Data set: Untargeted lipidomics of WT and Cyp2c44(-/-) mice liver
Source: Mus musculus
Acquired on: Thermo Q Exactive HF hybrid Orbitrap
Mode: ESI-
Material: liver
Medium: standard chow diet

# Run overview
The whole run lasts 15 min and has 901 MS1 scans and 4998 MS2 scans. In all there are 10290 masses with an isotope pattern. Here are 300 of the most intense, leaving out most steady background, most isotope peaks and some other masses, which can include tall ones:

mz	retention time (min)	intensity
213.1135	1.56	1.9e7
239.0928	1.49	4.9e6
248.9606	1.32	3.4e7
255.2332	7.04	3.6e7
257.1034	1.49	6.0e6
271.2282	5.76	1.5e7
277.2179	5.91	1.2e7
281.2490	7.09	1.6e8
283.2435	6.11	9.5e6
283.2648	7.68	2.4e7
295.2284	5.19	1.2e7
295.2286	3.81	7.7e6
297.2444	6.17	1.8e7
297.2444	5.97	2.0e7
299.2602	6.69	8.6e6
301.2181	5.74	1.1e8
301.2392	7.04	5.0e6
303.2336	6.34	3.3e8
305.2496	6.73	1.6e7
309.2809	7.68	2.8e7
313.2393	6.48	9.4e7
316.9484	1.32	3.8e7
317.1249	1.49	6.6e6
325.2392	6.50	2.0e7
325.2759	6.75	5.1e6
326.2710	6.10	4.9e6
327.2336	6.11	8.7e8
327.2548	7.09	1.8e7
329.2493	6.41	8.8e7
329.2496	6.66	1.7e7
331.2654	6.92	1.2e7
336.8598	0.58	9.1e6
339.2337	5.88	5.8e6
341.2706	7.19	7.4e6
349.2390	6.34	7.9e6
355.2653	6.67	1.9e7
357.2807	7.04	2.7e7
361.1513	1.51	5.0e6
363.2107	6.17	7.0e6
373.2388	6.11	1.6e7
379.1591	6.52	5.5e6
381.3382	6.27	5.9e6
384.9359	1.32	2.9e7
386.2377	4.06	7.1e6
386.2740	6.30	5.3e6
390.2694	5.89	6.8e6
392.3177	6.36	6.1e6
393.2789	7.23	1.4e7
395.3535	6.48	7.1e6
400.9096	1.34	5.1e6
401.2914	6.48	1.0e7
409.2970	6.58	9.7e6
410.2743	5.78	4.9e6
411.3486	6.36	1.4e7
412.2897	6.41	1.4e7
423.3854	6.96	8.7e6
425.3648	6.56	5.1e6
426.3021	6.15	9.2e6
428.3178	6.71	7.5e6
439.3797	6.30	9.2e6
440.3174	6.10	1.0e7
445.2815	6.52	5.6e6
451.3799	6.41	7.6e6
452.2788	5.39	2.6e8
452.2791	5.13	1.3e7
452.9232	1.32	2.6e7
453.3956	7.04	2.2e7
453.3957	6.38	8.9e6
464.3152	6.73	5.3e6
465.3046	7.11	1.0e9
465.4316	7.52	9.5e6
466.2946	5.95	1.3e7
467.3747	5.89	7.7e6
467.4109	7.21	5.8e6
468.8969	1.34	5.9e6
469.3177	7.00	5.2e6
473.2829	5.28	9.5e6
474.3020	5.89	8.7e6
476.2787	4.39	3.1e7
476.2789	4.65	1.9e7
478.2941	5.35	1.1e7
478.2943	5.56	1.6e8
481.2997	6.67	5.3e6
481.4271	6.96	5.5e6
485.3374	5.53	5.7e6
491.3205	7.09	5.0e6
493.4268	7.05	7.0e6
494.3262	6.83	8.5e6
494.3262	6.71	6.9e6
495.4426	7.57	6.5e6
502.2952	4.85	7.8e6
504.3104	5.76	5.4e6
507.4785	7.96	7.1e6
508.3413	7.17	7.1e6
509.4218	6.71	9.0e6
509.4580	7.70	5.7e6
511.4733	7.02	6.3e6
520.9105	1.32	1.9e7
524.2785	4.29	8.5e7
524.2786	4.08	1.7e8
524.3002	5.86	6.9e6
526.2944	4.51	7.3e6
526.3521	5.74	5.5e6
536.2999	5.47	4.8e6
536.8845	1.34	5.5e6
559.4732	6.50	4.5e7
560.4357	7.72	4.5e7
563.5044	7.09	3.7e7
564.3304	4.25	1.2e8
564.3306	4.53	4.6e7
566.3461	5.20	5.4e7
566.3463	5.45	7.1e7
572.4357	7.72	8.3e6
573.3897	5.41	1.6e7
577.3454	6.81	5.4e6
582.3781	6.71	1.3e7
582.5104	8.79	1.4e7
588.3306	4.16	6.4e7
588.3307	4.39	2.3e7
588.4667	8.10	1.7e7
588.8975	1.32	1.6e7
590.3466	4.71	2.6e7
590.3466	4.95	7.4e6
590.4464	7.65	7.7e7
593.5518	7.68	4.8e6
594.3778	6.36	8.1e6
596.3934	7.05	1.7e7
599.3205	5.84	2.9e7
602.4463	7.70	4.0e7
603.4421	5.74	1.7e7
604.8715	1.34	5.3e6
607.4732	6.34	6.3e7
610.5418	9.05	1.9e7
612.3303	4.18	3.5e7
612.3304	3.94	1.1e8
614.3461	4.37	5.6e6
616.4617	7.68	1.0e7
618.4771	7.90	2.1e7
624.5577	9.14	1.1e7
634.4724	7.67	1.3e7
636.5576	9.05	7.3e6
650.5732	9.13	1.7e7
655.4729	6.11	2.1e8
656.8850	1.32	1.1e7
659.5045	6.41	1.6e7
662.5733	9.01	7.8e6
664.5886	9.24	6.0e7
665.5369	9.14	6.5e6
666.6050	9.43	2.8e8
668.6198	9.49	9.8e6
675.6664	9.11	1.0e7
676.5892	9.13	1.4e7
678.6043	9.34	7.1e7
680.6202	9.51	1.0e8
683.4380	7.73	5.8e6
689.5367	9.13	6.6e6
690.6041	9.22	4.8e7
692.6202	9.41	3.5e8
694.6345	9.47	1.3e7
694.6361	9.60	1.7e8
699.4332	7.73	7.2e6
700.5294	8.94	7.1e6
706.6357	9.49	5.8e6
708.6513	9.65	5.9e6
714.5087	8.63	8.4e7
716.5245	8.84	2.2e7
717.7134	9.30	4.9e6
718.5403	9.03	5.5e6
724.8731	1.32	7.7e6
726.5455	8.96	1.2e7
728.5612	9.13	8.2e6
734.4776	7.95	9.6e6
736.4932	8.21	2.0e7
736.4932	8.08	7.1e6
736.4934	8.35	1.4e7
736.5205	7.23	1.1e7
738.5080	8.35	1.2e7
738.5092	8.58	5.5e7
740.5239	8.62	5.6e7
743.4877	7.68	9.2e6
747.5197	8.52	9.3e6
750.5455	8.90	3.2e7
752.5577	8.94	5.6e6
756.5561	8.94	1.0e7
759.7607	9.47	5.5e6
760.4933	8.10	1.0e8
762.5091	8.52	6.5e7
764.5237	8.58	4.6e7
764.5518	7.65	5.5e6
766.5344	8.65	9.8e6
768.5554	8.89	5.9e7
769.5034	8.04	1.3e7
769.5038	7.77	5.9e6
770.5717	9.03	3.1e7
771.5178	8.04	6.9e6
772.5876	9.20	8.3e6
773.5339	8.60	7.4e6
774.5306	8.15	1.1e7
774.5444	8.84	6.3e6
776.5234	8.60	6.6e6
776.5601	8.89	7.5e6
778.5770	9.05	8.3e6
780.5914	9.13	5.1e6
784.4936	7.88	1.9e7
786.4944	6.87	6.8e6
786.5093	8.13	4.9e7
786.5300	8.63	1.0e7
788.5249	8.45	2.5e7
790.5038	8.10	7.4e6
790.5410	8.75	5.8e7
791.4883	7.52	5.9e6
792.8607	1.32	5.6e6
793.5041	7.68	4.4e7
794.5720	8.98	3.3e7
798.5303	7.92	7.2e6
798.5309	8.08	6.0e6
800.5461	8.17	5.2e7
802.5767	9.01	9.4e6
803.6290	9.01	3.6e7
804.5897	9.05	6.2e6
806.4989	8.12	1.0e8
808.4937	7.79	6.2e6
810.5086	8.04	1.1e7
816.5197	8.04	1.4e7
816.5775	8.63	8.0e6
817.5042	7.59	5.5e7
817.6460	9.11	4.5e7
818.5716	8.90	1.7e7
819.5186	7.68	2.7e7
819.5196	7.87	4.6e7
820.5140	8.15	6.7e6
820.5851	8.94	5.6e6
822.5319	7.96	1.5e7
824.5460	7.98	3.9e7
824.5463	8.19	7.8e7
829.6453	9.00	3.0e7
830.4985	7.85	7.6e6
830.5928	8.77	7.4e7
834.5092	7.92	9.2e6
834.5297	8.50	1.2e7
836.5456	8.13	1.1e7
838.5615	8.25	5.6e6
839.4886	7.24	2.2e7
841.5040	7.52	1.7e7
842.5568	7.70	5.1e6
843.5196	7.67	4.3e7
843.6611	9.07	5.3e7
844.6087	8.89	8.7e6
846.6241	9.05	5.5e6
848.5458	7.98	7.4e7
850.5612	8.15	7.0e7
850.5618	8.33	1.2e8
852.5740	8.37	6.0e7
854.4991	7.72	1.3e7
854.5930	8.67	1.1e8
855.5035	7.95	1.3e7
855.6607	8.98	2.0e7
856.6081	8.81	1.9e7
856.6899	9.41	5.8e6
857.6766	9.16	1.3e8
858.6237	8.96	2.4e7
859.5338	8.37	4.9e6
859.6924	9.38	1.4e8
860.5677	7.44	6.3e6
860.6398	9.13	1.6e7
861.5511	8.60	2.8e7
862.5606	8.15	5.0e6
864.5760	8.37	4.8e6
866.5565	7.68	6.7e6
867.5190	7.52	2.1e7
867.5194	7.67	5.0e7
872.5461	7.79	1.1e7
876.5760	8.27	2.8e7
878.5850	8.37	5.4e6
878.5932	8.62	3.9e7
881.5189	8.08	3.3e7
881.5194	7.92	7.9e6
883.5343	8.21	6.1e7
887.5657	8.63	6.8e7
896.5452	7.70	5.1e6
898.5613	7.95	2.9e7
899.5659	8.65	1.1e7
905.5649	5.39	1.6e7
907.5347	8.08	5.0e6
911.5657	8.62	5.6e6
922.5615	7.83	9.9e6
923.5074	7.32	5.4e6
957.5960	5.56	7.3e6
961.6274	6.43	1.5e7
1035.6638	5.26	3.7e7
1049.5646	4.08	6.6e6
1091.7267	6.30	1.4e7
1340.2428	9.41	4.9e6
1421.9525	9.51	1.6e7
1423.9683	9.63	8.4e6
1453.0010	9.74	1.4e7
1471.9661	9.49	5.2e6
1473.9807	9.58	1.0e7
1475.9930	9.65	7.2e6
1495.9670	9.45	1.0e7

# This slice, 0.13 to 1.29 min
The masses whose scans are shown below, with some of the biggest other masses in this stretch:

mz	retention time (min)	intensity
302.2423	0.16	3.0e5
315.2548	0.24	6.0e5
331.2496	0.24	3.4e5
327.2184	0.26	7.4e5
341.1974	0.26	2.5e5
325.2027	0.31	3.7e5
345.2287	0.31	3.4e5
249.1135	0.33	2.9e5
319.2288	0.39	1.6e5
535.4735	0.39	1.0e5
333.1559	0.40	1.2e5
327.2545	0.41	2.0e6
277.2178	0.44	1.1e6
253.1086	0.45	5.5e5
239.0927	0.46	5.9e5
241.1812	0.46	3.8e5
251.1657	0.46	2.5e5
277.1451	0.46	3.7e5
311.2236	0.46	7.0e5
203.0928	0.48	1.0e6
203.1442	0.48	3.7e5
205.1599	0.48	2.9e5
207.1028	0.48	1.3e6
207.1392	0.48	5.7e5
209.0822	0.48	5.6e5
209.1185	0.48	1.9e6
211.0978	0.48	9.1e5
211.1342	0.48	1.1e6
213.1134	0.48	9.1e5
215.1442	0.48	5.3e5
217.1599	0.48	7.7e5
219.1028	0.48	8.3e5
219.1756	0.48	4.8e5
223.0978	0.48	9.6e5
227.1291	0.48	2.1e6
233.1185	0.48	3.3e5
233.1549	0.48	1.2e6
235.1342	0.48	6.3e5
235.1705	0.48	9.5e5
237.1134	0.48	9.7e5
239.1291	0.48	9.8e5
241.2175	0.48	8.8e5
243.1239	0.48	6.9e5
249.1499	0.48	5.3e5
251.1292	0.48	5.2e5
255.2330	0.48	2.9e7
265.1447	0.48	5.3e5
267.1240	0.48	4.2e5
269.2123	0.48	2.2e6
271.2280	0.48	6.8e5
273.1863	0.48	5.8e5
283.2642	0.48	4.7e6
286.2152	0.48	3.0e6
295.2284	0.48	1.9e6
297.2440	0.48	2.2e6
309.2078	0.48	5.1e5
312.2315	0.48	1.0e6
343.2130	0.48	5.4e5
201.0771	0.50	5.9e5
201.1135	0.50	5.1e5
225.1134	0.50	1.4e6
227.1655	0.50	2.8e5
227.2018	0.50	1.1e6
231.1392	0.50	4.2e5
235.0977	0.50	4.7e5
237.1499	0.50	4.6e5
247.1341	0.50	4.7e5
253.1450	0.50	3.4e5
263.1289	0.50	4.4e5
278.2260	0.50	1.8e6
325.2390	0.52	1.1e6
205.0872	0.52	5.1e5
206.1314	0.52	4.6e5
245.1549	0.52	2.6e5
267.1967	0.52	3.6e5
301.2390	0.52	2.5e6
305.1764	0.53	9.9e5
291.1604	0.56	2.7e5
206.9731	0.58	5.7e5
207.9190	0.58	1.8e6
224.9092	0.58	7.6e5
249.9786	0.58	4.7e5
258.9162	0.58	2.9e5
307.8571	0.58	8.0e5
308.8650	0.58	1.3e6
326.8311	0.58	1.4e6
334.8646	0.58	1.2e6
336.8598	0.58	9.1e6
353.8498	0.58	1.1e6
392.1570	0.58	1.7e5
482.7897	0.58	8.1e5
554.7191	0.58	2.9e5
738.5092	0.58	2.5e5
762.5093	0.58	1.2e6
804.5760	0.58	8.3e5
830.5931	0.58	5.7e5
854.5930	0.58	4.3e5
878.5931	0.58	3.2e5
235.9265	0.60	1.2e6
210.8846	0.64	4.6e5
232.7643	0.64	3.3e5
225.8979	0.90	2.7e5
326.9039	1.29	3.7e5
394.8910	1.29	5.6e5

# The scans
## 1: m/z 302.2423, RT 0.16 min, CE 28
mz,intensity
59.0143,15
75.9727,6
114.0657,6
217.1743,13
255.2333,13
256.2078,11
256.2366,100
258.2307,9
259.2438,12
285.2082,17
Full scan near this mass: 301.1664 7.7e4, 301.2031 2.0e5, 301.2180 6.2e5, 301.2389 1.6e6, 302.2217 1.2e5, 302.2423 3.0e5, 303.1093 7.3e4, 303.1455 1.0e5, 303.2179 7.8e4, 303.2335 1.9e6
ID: Composition C17H33O4-; not identified further. The selected precursor is its M+1 isotope peak.

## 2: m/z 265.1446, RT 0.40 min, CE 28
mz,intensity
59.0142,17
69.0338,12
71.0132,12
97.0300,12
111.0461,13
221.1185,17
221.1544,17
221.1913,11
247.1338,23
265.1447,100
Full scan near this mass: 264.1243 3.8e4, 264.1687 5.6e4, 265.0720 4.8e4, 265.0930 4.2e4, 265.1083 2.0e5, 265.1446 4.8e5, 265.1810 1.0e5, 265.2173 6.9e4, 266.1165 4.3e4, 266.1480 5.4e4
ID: Composition C15H21O4-; not identified further.
Fragment ions: 59.0142 = C2H3O2-; 69.0338 = C4H5O-; 71.0132 = C3H3O2-; 97.0300 = C5H5O2-; 111.0461 = C6H7O2-; 221.1185 = C13H17O3- (loss of C2H4O); 221.1544 = C14H21O2- (loss of CO2); 247.1338 = C15H19O3- (loss of H2O); 265.1447 = C15H21O4- precursor

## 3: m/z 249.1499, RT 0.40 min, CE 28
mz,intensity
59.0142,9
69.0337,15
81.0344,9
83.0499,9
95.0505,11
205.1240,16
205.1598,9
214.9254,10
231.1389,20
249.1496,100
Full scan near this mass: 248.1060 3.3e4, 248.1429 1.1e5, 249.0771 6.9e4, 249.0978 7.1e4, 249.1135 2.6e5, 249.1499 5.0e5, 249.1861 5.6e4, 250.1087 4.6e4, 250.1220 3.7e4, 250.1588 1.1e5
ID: Composition C15H21O3-; not identified further.
Fragment ions: 59.0142 = C2H3O2-; 69.0337 = C4H5O-; 81.0344 = C5H5O-; 83.0499 = C5H7O-; 95.0505 = C6H7O-; 205.1240 = C13H17O2- (loss of C2H4O); 205.1598 = C14H21O- (loss of CO2); 231.1389 = C15H19O2- (loss of H2O); 249.1496 = C15H21O3- precursor

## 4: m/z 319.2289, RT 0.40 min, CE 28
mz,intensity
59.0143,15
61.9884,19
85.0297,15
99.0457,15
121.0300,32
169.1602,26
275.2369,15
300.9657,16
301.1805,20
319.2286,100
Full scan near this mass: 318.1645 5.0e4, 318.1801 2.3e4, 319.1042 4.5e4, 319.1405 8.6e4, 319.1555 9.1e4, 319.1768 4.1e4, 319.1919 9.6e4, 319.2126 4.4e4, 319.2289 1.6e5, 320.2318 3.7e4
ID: Tentative composition C20H31O3-. The spectrum may be mixed.

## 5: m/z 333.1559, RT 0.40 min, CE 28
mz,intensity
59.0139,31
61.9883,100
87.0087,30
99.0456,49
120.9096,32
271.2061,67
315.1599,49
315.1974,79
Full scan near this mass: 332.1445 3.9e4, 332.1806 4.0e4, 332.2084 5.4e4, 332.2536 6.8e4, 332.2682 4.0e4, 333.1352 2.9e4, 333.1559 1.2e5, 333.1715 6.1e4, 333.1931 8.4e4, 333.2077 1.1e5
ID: Tentative composition C15H25O8-. This ion alone may not settle the call. The spectrum may be mixed.

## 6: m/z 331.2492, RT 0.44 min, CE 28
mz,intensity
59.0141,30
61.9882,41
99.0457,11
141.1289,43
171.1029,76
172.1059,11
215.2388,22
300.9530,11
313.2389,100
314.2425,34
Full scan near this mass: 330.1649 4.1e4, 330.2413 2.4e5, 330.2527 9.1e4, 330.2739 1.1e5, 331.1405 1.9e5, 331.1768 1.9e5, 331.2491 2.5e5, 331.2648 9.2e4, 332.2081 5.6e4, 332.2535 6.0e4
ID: Composition C18H35O5-; not identified further. Likely class: Fatty Acyls.
Fragment ions: 59.0141 = C2H3O2-; 99.0457 = C5H7O2-; 141.1289 = C9H17O-; 171.1029 = C9H15O3-; 215.2388 = C14H31O-; 313.2389 = C18H33O4- (loss of H2O)

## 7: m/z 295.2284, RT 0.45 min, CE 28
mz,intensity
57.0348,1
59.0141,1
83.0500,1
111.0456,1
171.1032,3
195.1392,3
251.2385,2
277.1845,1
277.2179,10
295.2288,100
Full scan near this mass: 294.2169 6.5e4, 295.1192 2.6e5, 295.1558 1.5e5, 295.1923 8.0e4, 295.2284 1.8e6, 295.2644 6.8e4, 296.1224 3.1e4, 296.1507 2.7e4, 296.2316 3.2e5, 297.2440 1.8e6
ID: Composition C18H31O3-; not identified further.
Fragment ions: 57.0348 = C3H5O-; 59.0141 = C2H3O2-; 83.0500 = C5H7O-; 111.0456 = C6H7O2-; 171.1032 = C9H15O3-; 195.1392 = C12H19O2-; 251.2385 = C17H31O- (loss of CO2); 277.2179 = C18H29O2- (loss of H2O); 295.2288 = C18H31O3- precursor

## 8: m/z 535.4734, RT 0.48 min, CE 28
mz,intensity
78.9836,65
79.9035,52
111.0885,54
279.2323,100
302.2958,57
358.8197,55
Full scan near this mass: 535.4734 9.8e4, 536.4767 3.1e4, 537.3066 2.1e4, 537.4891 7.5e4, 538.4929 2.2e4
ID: Tentative composition C34H63O4-. Much of the strong signal is not assigned to this ion.

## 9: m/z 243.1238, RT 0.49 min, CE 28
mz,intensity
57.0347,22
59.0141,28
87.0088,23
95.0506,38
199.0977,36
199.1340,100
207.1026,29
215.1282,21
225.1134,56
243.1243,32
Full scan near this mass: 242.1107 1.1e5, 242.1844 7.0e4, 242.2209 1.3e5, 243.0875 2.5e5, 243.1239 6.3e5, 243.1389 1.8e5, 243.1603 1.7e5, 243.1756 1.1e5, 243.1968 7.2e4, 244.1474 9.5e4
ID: Composition C12H19O5-; not identified further.
Fragment ions: 57.0347 = C3H5O-; 59.0141 = C2H3O2-; 87.0088 = C3H3O3-; 95.0506 = C6H7O-; 199.0977 = C10H15O4- (loss of C2H4O); 199.1340 = C11H19O3- (loss of CO2); 207.1026 = C12H15O3- (loss of 2 H2O); 225.1134 = C12H17O4- (loss of H2O); 243.1243 = C12H19O5- precursor

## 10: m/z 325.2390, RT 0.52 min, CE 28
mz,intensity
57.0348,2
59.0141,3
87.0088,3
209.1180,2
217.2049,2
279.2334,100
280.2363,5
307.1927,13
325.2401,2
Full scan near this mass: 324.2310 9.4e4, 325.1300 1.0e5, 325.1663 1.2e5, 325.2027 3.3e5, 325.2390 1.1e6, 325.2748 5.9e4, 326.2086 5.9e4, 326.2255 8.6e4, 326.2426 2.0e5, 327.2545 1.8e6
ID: Composition C19H33O4-; not identified further.
Fragment ions: 279.2334 = C18H31O2- (loss of CH2O2); 325.2401 = C19H33O4- precursor

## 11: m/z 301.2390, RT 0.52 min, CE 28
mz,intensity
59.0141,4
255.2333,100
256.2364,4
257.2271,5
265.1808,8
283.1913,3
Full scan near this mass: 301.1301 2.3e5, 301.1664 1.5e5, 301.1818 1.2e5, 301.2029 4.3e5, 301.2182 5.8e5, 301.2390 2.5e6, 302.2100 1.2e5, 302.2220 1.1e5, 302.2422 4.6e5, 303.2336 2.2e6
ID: Composition C17H33O4-; not identified further.
Fragment ions: 255.2333 = C16H31O2- (loss of CH2O2)

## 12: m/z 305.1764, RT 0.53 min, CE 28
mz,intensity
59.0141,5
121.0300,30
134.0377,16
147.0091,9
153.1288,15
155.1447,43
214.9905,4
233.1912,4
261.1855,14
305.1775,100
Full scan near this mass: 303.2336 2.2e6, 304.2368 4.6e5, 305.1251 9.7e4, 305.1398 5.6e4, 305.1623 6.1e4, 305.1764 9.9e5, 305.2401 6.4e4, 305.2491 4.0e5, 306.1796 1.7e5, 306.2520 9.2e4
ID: Level 3: C18H26O4 | [M-H]- | Decyl hydrogen phthalate or isomer | CCCCCCCCCCOC(=O)c1ccccc1C(=O)O Chain isomers are possible.
Fragment ions: 121.0300 = C7H5O2-; 134.0377 = C8H6O2-•; 153.1288 = C10H17O-; 155.1447 = C10H19O-; 305.1775 = C18H25O4- precursor

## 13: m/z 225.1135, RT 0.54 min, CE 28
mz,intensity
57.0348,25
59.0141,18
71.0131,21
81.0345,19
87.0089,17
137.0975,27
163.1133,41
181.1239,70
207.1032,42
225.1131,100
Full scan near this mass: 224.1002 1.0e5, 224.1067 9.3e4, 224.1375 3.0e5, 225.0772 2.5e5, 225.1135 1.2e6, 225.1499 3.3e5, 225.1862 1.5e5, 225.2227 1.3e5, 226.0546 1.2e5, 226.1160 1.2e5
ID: Composition C12H17O4-; not identified further.
Fragment ions: 57.0348 = C3H5O-; 59.0141 = C2H3O2-; 71.0131 = C3H3O2-; 81.0345 = C5H5O-; 87.0089 = C3H3O3-; 137.0975 = C9H13O- (loss of C3H4O3); 163.1133 = C11H15O- (loss of CH2O3); 181.1239 = C11H17O2- (loss of CO2); 207.1032 = C12H15O3- (loss of H2O); 225.1131 = C12H17O4- precursor

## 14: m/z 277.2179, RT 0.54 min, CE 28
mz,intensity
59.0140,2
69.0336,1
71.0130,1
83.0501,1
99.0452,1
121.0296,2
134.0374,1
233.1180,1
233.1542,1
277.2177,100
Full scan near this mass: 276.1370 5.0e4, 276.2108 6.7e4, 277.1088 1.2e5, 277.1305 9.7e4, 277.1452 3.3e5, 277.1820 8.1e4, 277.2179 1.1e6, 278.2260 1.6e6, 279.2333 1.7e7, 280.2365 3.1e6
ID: Composition C18H29O2-; not identified further.
Fragment ions: 59.0140 = C2H3O2-; 71.0130 = C3H3O2-; 83.0501 = C5H7O-; 99.0452 = C5H7O2-; 121.0296 = C7H5O2-; 233.1542 = C15H21O2- (loss of C3H8); 277.2177 = C18H29O2- precursor

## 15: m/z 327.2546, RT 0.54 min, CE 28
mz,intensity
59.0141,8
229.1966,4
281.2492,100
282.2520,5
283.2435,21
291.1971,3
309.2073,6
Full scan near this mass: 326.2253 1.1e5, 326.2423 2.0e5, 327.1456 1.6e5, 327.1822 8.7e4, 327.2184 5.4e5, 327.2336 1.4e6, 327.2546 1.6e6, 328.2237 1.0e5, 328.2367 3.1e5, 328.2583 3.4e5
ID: Composition C19H35O4-; not identified further.
Fragment ions: 59.0141 = C2H3O2-; 229.1966 = C17H25-; 281.2492 = C18H33O2- (loss of CH2O2)

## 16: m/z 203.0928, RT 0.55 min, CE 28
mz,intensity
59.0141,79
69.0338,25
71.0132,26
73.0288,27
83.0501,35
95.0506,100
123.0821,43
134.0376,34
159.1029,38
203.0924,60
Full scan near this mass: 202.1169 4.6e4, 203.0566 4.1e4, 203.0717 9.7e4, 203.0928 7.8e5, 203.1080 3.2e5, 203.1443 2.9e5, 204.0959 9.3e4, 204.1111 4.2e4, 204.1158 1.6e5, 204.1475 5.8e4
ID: Composition C9H15O5-; not identified further.
Fragment ions: 59.0141 = C2H3O2-; 69.0338 = C4H5O-; 71.0132 = C3H3O2-; 73.0288 = C3H5O2-; 83.0501 = C5H7O-; 95.0506 = C6H7O-; 123.0821 = C8H11O- (loss of CH4O4); 134.0376 = C8H6O2-•; 159.1029 = C8H15O3- (loss of CO2); 203.0924 = C9H15O5- precursor

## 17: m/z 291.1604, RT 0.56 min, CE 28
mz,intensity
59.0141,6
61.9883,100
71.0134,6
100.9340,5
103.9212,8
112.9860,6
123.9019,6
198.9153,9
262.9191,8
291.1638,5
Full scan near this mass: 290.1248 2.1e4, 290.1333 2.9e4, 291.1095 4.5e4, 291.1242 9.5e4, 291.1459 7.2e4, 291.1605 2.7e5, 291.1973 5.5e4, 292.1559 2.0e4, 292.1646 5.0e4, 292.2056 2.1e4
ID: Composition C17H23O4-; not identified further. A better scan would help confirm this. Much of the strong signal is not assigned to this ion. The spectrum may be mixed.

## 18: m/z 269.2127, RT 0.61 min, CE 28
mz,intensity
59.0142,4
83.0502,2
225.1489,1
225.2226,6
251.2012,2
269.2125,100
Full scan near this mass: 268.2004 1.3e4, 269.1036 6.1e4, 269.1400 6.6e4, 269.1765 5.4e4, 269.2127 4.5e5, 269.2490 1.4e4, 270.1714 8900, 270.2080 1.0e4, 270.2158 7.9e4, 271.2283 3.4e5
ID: Composition C16H29O3-; not identified further.
Fragment ions: 59.0142 = C2H3O2-; 83.0502 = C5H7O-; 225.2226 = C15H29O- (loss of CO2); 251.2012 = C16H27O2- (loss of H2O); 269.2125 = C16H29O3- precursor

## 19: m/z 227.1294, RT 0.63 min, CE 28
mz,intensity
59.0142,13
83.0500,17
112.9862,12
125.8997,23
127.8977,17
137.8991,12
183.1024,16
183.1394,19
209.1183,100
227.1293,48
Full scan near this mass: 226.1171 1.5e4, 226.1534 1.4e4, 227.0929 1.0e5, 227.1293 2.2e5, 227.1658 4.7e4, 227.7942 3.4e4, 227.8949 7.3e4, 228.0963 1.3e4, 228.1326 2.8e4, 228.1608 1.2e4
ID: Composition C12H19O4-; not identified further.
Fragment ions: 59.0142 = C2H3O2-; 83.0500 = C5H7O-; 183.1024 = C10H15O3- (loss of C2H4O); 183.1394 = C11H19O2- (loss of CO2); 209.1183 = C12H17O3- (loss of H2O); 227.1293 = C12H19O4- precursor

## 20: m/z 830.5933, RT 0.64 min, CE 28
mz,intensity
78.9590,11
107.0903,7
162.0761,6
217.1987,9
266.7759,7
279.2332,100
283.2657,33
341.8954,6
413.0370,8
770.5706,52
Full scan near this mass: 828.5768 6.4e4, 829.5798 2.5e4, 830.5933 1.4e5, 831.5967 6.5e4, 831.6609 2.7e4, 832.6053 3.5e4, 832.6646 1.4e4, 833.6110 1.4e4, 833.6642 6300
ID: [M+HCOO]- of PC 18:0_18:2, C44H84NO8P (rule-based lipid annotation).
Fragment ions: 78.9590 = O3P-; 279.2332 = C18H31O2-; 283.2657 = C18H35O2-; 770.5706 = C43H81NO8P- (loss of C2H4O2)

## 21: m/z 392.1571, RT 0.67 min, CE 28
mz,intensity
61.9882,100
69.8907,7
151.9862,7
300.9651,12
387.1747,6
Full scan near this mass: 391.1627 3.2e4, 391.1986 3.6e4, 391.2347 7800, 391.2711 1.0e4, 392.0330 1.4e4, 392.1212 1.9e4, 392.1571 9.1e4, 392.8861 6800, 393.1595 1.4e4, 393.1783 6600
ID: Tentative formulas, best first: C16H26NO10-, score 0.66. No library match.

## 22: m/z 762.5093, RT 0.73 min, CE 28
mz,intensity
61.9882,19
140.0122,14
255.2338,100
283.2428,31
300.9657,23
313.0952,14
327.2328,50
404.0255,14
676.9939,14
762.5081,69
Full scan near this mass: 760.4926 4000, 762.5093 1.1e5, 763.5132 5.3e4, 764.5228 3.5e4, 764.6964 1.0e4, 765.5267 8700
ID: The fragments point to phosphatidylethanolamine: PE 16:0_22:6, C43H74NO8P, [M-H]-. Double-bond positions are not determined.
Fragment ions: 140.0122 = C2H7NO4P-; 255.2338 = C16H31O2-; 283.2428 = C21H31-; 313.0952 = C17H15NO5-•; 327.2328 = C22H31O2-; 762.5081 = C43H73NO8P- precursor

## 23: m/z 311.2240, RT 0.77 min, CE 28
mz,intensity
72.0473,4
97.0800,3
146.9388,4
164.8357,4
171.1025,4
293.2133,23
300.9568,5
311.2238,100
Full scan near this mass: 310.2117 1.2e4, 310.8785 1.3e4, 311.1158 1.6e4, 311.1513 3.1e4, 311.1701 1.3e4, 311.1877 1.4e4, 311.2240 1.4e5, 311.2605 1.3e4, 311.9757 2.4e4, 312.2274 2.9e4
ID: Likely formula C18H32O4 ([M-H]-, ion C18H31O4-).
Fragment ions: 171.1025 = C9H15O3-; 293.2133 = C18H29O3- (loss of H2O); 311.2238 = C18H31O4- precursor

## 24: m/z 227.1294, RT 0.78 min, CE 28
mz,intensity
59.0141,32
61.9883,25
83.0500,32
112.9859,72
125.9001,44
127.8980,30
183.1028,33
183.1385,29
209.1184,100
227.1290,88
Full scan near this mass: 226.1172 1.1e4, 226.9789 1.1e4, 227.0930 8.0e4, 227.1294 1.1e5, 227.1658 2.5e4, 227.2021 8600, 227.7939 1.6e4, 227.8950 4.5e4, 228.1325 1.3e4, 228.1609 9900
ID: Composition C12H19O4-; not identified further.
Fragment ions: 59.0141 = C2H3O2-; 83.0500 = C5H7O-; 183.1028 = C10H15O3- (loss of C2H4O); 183.1385 = C11H19O2- (loss of CO2); 209.1184 = C12H17O3- (loss of H2O); 227.1290 = C12H19O4- precursor

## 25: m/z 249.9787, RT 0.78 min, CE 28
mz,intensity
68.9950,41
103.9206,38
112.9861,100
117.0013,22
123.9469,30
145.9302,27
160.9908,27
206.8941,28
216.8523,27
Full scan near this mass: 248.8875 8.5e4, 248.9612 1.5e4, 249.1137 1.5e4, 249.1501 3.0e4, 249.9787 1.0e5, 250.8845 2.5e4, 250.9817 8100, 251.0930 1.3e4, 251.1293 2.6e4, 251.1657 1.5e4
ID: Reads as inorganic or metal-containing ion.

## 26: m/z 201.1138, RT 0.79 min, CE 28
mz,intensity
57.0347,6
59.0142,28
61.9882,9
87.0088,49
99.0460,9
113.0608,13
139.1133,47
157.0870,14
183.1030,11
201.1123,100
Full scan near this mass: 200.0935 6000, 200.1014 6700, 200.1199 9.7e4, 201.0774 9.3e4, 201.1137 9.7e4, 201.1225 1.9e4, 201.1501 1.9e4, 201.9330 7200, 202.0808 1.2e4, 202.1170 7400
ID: Composition C10H17O4-; not identified further.
Fragment ions: 57.0347 = C3H5O-; 59.0142 = C2H3O2-; 87.0088 = C3H3O3-; 99.0460 = C5H7O2-; 113.0608 = C6H9O2- (loss of C4H8O2); 139.1133 = C9H15O- (loss of CH2O3); 157.0870 = C8H13O3- (loss of C2H4O); 183.1030 = C10H15O3- (loss of H2O); 201.1123 = C10H17O4- precursor

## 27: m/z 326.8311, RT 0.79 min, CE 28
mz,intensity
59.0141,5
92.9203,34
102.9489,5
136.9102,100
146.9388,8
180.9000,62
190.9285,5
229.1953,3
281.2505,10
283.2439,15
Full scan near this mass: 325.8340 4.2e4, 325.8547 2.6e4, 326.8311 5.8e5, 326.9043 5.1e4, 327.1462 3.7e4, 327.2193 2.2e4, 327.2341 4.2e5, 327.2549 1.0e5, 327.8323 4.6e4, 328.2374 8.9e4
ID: Reads as inorganic or metal-containing ion. The spectrum may be mixed.

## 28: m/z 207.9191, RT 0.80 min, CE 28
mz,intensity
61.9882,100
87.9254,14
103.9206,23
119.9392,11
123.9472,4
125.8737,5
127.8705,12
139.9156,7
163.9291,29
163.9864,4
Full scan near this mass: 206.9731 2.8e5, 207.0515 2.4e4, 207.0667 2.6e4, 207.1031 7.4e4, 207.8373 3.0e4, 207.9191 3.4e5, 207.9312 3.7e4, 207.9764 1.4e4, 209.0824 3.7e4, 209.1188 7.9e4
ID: Reads as inorganic or metal-containing ion.

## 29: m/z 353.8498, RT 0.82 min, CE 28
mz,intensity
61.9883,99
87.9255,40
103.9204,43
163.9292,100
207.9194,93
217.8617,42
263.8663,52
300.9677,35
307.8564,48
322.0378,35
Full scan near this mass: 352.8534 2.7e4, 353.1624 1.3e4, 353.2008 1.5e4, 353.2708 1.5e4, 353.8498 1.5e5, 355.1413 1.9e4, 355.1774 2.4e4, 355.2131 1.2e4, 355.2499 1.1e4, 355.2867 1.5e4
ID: Reads as inorganic or metal-containing ion.

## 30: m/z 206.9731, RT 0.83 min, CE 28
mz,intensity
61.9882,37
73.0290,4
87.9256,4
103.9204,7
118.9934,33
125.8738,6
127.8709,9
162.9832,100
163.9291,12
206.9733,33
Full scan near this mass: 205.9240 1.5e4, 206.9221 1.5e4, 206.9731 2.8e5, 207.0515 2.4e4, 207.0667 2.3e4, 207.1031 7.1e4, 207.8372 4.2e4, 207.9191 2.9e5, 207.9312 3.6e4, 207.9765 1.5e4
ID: Reads as inorganic or metal-containing ion.

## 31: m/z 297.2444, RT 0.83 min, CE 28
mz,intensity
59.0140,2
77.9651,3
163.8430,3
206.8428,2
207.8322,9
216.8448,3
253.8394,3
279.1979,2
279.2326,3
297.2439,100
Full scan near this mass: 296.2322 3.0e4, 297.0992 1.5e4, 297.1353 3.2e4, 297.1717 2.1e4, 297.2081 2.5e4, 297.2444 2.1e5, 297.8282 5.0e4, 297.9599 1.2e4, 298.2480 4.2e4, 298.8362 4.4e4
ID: Tentative composition C18H33O3-.

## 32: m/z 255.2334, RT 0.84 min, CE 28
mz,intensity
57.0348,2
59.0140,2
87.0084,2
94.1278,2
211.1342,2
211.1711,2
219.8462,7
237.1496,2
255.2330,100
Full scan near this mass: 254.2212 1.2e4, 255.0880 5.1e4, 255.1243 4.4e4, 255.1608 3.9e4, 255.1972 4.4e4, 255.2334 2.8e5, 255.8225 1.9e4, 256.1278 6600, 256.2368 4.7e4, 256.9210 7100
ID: Likely formula C16H32O2 ([M-H]-, ion C16H31O2-).

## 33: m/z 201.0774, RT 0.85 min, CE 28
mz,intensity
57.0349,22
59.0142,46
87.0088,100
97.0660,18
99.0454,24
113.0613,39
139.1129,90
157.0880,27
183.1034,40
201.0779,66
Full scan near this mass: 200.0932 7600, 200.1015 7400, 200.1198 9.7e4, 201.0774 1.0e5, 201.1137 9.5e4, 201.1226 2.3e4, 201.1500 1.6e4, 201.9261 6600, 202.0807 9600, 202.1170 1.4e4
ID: Tentative composition C9H13O5-. The call may need more than this one scan. The spectrum may be mixed.
Fragment ions: 57.0349 = C3H5O-; 59.0142 = C2H3O2-; 87.0088 = C3H3O3-; 97.0660 = C6H9O-; 99.0454 = C5H7O2-; 113.0613 = C6H9O2- (loss of C3H4O3); 157.0880 = C8H13O3- (loss of CO2); 201.0779 = C9H13O5- precursor

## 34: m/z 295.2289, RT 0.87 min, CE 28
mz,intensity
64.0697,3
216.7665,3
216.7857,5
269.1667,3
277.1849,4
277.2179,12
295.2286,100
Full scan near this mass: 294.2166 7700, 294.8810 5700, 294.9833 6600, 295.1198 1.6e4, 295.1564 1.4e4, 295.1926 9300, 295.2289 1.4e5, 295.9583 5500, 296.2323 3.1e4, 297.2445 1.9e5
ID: Tentative composition C18H31O3-.

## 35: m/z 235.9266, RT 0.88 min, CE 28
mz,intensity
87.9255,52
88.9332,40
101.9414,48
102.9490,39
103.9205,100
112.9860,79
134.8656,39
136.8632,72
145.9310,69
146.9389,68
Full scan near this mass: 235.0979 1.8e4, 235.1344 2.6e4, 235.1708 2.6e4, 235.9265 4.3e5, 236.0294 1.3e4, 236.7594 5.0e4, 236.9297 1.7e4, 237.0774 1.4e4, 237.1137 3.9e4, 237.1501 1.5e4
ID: Reads as inorganic or metal-containing ion.

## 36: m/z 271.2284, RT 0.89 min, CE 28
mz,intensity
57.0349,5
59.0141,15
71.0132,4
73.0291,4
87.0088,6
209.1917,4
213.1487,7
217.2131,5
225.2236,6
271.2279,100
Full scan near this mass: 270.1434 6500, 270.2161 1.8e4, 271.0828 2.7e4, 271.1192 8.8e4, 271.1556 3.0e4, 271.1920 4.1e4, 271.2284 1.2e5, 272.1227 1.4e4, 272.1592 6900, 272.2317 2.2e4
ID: Composition C16H31O3-; not identified further.
Fragment ions: 57.0349 = C3H5O-; 59.0141 = C2H3O2-; 71.0132 = C3H3O2-; 73.0291 = C3H5O2-; 87.0088 = C3H3O3-; 209.1917 = C14H25O- (loss of C2H6O2); 225.2236 = C15H29O- (loss of CH2O2); 271.2279 = C16H31O3- precursor

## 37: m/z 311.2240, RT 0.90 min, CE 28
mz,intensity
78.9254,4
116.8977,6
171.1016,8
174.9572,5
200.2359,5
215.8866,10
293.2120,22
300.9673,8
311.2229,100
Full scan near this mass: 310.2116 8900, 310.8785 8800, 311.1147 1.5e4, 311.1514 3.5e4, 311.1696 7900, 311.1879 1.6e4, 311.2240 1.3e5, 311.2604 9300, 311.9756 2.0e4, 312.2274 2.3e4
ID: Likely formula C18H32O4 ([M-H]-, ion C18H31O4-).

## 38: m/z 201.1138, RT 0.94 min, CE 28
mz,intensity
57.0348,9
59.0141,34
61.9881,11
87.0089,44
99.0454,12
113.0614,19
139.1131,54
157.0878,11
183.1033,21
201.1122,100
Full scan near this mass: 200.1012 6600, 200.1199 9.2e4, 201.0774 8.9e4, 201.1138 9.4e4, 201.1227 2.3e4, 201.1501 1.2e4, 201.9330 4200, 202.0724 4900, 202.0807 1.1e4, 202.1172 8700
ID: Composition C10H17O4-; not identified further.
Fragment ions: 57.0348 = C3H5O-; 59.0141 = C2H3O2-; 87.0089 = C3H3O3-; 99.0454 = C5H7O2-; 113.0614 = C6H9O2- (loss of C4H8O2); 139.1131 = C9H15O- (loss of CH2O3); 157.0878 = C8H13O3- (loss of C2H4O); 183.1033 = C10H15O3- (loss of H2O); 201.1122 = C10H17O4- precursor

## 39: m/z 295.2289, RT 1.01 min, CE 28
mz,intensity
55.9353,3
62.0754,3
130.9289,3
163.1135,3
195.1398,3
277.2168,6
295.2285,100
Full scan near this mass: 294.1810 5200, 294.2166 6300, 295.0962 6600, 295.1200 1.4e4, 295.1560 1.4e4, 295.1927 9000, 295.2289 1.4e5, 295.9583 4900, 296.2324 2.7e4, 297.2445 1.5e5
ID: Composition C18H31O3-; not identified further.
Fragment ions: 163.1135 = C11H15O-; 195.1398 = C12H19O2-; 277.2168 = C18H29O2- (loss of H2O); 295.2285 = C18H31O3- precursor

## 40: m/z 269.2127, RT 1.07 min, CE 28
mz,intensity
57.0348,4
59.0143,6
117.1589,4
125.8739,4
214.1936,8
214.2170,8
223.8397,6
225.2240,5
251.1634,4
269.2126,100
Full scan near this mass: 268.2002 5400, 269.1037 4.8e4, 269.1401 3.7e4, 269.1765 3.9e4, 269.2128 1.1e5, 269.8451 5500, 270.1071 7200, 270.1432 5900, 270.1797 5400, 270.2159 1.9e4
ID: Tentative composition C16H29O3-. The spectrum may be mixed.

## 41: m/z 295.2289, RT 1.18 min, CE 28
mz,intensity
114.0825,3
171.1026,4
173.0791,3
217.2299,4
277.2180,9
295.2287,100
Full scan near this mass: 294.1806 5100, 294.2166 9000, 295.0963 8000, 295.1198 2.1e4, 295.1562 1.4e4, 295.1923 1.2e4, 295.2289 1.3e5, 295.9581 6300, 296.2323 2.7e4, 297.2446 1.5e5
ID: Composition C18H31O3-; not identified further. Likely class: Fatty Acyls.
Fragment ions: 171.1026 = C9H15O3-; 277.2180 = C18H29O2- (loss of H2O); 295.2287 = C18H31O3- precursor

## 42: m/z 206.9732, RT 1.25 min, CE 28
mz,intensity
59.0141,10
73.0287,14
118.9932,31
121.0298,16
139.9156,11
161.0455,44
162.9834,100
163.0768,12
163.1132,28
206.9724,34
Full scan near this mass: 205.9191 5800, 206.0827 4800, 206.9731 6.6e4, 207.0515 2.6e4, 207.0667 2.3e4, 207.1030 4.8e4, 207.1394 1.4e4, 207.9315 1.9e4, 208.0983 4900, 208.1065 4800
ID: Reads as inorganic or metal-containing ion. A better scan would help confirm this. The spectrum may be mixed.

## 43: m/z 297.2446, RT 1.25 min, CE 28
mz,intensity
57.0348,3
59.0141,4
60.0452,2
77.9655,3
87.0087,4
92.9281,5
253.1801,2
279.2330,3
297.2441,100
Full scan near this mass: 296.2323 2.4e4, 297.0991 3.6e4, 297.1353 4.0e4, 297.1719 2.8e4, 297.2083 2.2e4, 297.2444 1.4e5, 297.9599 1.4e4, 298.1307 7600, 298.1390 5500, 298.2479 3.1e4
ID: Tentative composition C18H33O3-.
Fragment ions: 57.0348 = C3H5O-; 59.0141 = C2H3O2-; 87.0087 = C3H3O3-; 279.2330 = C18H31O2- (loss of H2O); 297.2441 = C18H33O3- precursor

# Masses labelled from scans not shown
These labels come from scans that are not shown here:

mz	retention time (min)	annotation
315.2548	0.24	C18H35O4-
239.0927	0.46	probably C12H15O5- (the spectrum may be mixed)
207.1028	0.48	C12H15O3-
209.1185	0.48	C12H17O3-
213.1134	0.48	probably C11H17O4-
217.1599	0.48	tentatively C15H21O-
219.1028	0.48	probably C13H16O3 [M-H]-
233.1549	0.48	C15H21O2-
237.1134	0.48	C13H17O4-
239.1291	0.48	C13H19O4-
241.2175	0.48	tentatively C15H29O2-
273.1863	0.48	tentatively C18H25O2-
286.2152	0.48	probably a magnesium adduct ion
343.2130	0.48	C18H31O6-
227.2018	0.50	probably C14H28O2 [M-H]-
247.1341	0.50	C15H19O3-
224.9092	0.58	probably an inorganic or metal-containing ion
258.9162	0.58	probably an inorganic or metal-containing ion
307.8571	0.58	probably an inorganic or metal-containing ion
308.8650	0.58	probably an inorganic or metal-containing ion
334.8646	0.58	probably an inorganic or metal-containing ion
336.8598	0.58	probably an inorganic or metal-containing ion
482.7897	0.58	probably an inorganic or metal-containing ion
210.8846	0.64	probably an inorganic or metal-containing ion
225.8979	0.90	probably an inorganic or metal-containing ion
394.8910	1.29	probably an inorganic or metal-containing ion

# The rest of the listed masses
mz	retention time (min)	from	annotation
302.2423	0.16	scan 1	perhaps an isotope peak of C17H33O4-
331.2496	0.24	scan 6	C18H35O5-
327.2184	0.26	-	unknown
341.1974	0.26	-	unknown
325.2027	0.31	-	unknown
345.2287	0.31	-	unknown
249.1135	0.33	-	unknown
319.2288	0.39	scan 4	tentatively C20H31O3- (the spectrum may be mixed)
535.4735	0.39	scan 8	tentatively C34H63O4- (the spectrum may be mixed)
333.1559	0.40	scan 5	tentatively C15H25O8- (the spectrum may be mixed)
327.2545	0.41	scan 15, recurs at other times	C19H35O4- (perhaps background, or a peak's tail)
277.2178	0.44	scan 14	C18H29O2-
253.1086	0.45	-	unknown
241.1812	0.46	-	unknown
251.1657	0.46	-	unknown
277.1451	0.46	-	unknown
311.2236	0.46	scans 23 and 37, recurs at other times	probably C18H32O4 [M-H]- (perhaps background, or a peak's tail)
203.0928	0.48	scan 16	C9H15O5-
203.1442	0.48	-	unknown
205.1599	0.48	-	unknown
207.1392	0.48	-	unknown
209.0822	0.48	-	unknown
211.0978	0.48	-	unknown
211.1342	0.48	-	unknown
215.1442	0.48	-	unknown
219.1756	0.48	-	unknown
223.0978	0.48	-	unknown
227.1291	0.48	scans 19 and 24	C12H19O4-
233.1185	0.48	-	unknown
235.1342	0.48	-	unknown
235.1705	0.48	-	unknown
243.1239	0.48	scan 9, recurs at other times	C12H19O5- (perhaps background, or a peak's tail)
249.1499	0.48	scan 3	C15H21O3-
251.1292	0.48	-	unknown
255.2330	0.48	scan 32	probably C16H32O2 [M-H]-
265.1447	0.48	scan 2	C15H21O4-
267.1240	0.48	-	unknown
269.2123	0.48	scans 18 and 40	C16H29O3-
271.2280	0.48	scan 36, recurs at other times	C16H31O3- (perhaps background, or a peak's tail)
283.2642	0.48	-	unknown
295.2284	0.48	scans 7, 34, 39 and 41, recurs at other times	C18H31O3- (perhaps background, or a peak's tail)
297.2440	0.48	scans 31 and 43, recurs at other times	tentatively C18H33O3- (perhaps background, or a peak's tail)
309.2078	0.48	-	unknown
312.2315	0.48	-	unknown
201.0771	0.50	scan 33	tentatively C9H13O5- (the spectrum may be mixed)
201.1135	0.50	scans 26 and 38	C10H17O4-
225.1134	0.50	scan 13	C12H17O4-
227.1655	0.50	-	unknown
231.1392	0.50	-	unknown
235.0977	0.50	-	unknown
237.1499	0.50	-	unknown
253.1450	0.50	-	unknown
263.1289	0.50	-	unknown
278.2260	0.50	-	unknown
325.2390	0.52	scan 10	C19H33O4-
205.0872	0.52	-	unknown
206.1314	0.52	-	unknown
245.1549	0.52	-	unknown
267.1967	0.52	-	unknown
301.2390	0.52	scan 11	C17H33O4-
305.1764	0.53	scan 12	tentatively Decyl hydrogen phthalate or an isomer, C18H26O4 [M-H]-, usually a lab contaminant
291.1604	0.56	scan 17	probably C17H23O4- (the spectrum may be mixed)
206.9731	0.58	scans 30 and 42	probably an inorganic or metal-containing ion
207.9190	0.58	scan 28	probably an inorganic or metal-containing ion
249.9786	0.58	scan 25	probably an inorganic or metal-containing ion
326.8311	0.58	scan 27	probably an inorganic or metal-containing ion
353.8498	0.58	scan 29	probably an inorganic or metal-containing ion
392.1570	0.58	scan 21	unknown
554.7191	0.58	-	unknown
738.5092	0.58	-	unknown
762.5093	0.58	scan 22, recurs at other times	PE 16:0_22:6, C43H74NO8P [M-H]- (perhaps background, or a peak's tail)
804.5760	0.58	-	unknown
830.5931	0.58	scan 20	PC 18:0_18:2, C44H84NO8P [M+HCOO]-
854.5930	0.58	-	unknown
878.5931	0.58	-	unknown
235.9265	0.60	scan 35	probably an inorganic or metal-containing ion
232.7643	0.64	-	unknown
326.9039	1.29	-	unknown